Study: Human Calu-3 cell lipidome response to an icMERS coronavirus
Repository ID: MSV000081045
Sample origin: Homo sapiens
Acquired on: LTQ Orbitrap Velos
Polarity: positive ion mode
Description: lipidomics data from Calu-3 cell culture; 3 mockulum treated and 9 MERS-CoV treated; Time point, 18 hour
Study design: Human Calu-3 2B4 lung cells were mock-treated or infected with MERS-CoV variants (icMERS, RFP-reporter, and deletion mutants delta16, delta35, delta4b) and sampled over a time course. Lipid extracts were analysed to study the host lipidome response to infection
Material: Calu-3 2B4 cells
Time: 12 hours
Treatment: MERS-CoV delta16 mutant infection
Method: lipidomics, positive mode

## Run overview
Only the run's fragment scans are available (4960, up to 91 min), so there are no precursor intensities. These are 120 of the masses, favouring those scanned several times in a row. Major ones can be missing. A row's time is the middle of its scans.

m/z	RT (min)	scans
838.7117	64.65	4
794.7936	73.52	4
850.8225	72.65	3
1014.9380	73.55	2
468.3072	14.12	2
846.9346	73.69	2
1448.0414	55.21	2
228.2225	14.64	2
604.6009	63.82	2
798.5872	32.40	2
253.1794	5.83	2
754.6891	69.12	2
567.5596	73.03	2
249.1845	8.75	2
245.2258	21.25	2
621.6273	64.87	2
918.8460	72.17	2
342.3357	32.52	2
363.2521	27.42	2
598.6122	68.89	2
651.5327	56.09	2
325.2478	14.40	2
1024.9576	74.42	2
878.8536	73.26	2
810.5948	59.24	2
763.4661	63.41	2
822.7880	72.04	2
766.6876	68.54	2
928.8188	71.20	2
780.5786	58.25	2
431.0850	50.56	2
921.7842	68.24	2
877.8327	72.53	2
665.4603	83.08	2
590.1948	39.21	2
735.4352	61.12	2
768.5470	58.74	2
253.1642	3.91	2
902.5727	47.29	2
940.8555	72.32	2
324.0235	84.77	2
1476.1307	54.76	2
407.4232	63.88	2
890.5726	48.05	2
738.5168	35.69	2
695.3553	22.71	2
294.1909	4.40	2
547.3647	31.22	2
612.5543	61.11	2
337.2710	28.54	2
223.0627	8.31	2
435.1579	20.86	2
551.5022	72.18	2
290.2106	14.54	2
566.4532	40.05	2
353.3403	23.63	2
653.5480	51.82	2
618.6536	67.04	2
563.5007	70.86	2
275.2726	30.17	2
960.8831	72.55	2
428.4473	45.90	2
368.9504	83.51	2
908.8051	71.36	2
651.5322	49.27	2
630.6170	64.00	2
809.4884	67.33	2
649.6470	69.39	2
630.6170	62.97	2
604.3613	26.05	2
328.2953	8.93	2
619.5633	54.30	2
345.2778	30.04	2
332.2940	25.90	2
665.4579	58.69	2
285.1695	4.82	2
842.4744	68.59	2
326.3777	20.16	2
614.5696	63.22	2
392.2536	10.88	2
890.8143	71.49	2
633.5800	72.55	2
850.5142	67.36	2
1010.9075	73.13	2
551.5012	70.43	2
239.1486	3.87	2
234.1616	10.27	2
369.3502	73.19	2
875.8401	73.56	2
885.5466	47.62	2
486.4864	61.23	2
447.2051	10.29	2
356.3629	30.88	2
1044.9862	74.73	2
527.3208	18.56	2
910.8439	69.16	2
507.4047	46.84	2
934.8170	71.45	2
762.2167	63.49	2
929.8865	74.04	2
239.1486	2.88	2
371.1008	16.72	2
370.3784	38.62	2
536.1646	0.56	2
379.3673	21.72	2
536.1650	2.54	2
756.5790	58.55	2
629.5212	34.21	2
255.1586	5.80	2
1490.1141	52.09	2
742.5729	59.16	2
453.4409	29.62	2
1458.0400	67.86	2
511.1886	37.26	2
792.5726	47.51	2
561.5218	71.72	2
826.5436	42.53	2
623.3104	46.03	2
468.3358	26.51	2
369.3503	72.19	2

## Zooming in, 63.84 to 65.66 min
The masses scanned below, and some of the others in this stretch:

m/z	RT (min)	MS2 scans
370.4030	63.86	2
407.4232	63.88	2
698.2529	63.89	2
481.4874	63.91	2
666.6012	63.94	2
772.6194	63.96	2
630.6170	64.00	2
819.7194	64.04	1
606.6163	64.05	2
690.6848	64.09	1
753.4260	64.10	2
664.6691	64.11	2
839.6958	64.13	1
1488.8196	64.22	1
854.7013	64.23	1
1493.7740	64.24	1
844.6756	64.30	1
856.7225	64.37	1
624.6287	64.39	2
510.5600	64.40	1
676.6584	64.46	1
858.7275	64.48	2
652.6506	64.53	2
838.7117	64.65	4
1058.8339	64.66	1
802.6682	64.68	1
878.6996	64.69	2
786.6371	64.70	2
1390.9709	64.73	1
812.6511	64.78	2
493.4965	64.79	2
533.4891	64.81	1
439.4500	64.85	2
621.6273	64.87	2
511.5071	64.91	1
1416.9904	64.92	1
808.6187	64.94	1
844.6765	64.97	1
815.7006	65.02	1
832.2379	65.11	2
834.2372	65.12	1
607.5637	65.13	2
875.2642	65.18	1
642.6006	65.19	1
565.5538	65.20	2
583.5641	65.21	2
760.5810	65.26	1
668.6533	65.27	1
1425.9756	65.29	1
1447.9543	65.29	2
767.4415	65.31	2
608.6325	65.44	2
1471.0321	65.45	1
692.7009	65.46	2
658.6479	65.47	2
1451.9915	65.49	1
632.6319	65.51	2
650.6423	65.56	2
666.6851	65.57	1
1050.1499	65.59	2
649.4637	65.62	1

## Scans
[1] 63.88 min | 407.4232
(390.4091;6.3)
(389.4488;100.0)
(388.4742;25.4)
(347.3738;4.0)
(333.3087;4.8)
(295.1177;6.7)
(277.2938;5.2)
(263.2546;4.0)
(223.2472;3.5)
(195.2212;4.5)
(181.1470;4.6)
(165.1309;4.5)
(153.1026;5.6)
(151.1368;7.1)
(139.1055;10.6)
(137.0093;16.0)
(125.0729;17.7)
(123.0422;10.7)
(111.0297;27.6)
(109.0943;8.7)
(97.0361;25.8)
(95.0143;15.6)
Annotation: Composition C28H55O+; not identified further. This scan alone may not settle the call. Some main peaks are unassigned, so the spectrum may be mixed.

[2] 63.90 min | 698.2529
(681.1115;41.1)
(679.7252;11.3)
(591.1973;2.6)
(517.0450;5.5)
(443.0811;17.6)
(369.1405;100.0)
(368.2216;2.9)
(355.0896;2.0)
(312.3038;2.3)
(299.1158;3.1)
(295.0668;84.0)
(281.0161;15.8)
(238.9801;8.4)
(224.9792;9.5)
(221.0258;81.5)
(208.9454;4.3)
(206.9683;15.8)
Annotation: Likely siloxane background ion. This scan alone may not settle the call.

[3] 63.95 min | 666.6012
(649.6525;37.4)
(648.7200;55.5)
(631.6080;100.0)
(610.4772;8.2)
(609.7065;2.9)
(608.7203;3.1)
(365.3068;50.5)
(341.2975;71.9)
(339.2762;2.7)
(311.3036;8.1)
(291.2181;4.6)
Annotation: Tentative composition C41H80NO5+. Some main peaks are unassigned, so the spectrum may be mixed.

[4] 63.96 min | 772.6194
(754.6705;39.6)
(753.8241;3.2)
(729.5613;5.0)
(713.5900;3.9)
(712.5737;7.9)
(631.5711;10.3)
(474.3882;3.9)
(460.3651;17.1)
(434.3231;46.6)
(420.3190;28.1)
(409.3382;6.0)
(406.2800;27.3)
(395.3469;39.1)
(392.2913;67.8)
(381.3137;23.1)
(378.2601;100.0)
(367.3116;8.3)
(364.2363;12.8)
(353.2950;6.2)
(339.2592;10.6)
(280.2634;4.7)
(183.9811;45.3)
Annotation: Tentative composition C44H87NO7P+.

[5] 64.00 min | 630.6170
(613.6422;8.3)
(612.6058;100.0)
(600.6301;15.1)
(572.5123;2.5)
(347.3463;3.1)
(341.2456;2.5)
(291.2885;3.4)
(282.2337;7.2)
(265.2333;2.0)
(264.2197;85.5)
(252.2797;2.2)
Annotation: Composition C42H80NO2+; not identified further. This scan alone may not settle the call.

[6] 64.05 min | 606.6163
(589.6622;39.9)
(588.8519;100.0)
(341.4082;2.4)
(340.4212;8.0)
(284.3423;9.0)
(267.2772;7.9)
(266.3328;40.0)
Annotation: Composition C40H80NO2+; not identified further. This scan alone may not settle the call. Some main peaks are unassigned, so the spectrum may be mixed.

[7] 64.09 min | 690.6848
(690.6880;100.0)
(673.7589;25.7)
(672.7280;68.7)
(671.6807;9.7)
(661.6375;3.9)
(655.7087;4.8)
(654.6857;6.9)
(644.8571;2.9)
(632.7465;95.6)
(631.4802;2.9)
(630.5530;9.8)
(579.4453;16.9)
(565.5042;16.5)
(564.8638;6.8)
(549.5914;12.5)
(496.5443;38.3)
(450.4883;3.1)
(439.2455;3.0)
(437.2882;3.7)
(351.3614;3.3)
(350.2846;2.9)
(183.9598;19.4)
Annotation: Likely inorganic or metal-containing ion.

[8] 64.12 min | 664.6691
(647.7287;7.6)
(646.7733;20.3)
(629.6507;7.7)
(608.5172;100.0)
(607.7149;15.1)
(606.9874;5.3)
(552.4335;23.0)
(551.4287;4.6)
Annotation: Likely inorganic or metal-containing ion. This scan alone may not settle the call.

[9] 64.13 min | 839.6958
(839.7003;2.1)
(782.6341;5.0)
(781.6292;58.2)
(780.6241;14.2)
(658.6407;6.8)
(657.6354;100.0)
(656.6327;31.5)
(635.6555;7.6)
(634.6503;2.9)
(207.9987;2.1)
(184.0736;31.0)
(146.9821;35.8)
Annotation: Lipid SM 42:0;O2 (C47H97N2O6P, [M+Na]+); chains and positions are not fixed.
Peak assignments: 839.7003 precursor | 780.6241 C44H88NNaO6P+ (loss of C3H9N) | 146.9821 C2H5NaO4P+

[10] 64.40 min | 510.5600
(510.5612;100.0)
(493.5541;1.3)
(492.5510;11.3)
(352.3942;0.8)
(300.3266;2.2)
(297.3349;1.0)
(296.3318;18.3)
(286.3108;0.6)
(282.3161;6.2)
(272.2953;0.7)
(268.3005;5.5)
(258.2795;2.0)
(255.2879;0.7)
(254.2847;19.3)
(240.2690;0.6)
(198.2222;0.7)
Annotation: Likely formula C34H71NO ([M+H]+, ion C34H72NO+). Class: Organonitrogen compounds.
Peak assignments: 510.5612 precursor | 492.5510 C34H70N+ (loss of H2O) | 352.3942 C24H50N+ (loss of C10H22O) | 300.3266 C19H42NO+ | 296.3318 C20H42N+ | 282.3161 C19H40N+ | 268.3005 C18H38N+ | 258.2795 C16H36NO+ | 254.2847 C17H36N+

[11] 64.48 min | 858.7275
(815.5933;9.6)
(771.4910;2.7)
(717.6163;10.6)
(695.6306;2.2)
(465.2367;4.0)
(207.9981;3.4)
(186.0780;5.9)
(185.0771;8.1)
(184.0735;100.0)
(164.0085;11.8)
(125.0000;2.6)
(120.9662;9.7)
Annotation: ether phosphatidylcholine; PC O-42:1; C50H100NO7P; [M+H]+. Sum composition; the individual chains are not resolved.
Peak assignments: 717.6163 C42H86O6P+ (loss of C8H15NO) | 184.0735 C5H15NO4P+

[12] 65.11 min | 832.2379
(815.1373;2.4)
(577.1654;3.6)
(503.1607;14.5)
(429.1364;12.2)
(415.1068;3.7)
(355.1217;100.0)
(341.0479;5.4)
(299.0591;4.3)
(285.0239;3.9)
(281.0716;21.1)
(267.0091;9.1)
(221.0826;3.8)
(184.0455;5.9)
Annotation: Likely siloxane background ion. This scan alone may not settle the call.

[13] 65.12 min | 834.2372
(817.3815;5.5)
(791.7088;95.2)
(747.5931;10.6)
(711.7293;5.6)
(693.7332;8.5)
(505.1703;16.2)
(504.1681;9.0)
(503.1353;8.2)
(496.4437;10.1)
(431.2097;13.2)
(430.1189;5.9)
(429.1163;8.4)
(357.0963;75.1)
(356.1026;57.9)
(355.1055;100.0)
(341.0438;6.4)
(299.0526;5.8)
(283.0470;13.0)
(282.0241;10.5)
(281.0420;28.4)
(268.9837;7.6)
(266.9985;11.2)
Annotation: Likely siloxane background ion. This scan alone may not settle the call.

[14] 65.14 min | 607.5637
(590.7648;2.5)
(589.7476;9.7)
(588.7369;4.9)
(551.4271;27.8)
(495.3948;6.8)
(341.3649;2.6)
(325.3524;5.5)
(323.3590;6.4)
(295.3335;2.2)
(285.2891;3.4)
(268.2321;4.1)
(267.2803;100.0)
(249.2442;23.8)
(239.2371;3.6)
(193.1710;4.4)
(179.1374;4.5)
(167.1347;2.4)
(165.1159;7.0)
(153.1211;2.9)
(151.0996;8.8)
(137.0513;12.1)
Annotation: Tentative composition C39H75O4+. This scan alone may not settle the call.

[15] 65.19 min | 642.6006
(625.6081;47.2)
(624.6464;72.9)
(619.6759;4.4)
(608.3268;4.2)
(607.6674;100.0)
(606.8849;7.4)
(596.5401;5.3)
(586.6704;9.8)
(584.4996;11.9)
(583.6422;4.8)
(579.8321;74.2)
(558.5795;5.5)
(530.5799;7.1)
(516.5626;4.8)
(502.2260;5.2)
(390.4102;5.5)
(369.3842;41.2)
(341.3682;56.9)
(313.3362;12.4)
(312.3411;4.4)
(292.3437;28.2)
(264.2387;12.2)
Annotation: Tentative composition C39H80NO5+.

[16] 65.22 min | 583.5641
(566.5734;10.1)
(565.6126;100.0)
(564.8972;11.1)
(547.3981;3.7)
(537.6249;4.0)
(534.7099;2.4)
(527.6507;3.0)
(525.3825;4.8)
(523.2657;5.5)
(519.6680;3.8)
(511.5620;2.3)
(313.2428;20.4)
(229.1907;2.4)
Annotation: Tentative composition C37H75O4+. This scan alone may not settle the call. Some main peaks are unassigned, so the spectrum may be mixed.

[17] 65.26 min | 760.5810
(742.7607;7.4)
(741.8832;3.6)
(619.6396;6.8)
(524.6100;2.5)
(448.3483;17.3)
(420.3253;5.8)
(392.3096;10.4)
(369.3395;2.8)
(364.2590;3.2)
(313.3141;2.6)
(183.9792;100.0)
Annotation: Tentative composition C42H83NO8P+. This scan alone may not settle the call.
Peak assignments: 420.3253 C22H47NO4P+

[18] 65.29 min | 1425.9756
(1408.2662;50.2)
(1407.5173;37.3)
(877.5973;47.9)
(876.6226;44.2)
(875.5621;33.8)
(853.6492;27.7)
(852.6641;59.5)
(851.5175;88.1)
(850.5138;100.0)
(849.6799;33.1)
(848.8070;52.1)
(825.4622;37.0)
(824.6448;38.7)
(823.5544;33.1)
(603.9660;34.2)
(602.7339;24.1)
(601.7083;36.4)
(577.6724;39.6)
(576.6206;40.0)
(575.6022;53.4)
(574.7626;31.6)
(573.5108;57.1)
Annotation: Tentative composition C79H143O17P2+. Another ion of the same compound would help confirm this. Some main peaks are unassigned, so the spectrum may be mixed.

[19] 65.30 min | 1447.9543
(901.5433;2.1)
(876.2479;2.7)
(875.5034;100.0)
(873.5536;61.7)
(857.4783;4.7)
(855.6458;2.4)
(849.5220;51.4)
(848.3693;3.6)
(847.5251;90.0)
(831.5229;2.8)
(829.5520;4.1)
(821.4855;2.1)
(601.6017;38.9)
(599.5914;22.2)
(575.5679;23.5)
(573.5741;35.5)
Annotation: Tentative composition C79H142NaO17P2+. Another ion of the same compound would help confirm this. Some main peaks are unassigned, so the spectrum may be mixed.

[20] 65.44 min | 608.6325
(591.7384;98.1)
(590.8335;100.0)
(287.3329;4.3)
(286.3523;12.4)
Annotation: Tentative composition C40H82NO2+. Some main peaks are unassigned, so the spectrum may be mixed.

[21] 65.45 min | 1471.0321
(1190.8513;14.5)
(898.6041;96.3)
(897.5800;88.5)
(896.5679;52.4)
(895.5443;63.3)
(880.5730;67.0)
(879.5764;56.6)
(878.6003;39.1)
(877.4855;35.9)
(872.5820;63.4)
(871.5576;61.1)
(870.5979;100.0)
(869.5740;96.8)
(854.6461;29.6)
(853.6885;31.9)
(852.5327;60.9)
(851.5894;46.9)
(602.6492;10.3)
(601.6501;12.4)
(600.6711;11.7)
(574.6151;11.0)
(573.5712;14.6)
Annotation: Tentative composition C81H150NO17P2+. Some main peaks are unassigned, so the spectrum may be mixed.

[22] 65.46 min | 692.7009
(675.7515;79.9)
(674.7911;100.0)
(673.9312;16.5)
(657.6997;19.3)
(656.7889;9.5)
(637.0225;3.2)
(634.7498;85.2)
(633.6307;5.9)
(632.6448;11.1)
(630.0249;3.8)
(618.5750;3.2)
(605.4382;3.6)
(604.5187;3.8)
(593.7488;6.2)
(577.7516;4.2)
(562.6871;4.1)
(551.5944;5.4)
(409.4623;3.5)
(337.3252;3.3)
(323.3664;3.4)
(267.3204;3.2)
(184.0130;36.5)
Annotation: Likely inorganic or metal-containing ion.

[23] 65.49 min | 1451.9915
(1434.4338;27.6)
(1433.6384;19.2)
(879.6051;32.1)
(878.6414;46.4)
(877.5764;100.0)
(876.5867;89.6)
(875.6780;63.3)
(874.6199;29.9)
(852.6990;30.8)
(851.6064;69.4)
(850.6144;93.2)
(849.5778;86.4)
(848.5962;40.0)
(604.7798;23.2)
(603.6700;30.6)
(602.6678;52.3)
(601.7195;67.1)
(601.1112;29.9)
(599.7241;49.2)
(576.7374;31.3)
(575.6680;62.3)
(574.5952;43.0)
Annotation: Tentative composition C81H145O17P2+. Another ion of the same compound would help confirm this. Some main peaks are unassigned, so the spectrum may be mixed.

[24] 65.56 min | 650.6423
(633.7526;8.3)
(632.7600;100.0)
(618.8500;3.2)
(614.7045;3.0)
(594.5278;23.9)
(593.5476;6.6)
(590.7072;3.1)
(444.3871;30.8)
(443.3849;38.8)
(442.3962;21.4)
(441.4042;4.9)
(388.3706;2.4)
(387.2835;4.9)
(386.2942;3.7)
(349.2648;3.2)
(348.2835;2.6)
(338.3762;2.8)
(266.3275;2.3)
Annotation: Tentative composition C42H84NO3+. This scan alone may not settle the call.

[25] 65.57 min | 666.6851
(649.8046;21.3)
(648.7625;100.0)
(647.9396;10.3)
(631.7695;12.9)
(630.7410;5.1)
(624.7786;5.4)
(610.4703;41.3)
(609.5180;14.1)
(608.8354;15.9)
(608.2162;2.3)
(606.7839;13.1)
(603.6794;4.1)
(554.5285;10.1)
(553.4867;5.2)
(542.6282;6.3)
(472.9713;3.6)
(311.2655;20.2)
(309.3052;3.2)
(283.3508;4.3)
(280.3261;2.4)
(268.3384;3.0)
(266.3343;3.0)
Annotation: Likely inorganic or metal-containing ion.

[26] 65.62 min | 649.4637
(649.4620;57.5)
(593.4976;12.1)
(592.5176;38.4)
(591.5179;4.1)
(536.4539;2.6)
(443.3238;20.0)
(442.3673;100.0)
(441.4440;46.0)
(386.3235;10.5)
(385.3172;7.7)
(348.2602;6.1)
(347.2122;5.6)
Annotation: Tentative composition C42H64O3P+. The selected precursor is its M+2 isotope peak.

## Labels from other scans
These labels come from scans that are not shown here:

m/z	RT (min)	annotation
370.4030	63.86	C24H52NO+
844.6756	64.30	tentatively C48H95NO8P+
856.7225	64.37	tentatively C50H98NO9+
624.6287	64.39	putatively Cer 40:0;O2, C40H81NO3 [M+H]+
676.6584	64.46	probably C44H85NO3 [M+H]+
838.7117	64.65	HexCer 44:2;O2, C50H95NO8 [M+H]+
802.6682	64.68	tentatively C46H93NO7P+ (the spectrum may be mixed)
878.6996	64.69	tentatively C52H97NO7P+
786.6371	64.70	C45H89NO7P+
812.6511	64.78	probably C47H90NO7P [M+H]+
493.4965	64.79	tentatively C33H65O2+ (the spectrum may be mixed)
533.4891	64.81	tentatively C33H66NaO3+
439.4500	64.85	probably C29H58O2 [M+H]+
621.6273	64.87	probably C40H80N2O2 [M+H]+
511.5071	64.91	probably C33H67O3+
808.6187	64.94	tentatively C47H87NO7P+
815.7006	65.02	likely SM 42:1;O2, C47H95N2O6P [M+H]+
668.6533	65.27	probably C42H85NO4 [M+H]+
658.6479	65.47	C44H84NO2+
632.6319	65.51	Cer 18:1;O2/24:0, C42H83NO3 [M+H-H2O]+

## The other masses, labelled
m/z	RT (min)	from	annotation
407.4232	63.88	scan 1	probably C28H55O+ (the spectrum may be mixed)
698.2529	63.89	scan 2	probably a siloxane background ion
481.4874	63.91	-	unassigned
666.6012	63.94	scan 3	tentatively C41H80NO5+ (the spectrum may be mixed)
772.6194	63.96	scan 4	tentatively C44H87NO7P+
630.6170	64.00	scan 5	probably C42H80NO2+
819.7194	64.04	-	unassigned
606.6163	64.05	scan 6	probably C40H80NO2+ (the spectrum may be mixed)
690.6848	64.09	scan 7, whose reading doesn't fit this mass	unassigned
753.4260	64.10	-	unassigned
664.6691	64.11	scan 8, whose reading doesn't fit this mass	unassigned
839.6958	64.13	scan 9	SM 42:0;O2, C47H97N2O6P [M+Na]+
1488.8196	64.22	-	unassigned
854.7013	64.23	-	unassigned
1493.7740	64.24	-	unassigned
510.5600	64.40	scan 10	probably C34H71NO [M+H]+
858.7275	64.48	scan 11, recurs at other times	PC O-42:1, C50H100NO7P [M+H]+ (perhaps background, or a peak's tail)
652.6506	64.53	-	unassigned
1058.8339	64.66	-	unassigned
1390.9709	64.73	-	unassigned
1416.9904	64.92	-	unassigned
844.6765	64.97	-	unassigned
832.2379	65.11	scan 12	probably a siloxane background ion
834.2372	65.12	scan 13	probably a siloxane background ion
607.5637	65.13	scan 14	tentatively C39H75O4+
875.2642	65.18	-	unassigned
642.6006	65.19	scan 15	tentatively C39H80NO5+
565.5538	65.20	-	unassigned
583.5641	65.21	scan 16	tentatively C37H75O4+ (the spectrum may be mixed)
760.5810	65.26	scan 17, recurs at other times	tentatively C42H83NO8P+ (perhaps background, or a peak's tail)
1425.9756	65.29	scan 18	tentatively C79H143O17P2+ (the spectrum may be mixed)
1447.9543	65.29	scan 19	tentatively C79H142NaO17P2+ (the spectrum may be mixed)
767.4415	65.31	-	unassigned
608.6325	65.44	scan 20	tentatively C40H82NO2+ (the spectrum may be mixed)
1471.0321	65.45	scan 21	tentatively C81H150NO17P2+ (the spectrum may be mixed)
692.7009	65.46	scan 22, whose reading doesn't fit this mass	unassigned
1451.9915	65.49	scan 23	tentatively C81H145O17P2+ (the spectrum may be mixed)
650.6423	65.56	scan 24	tentatively C42H84NO3+
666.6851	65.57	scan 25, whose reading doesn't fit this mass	unassigned
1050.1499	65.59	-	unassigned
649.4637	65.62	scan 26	perhaps an isotope peak of C42H64O3P+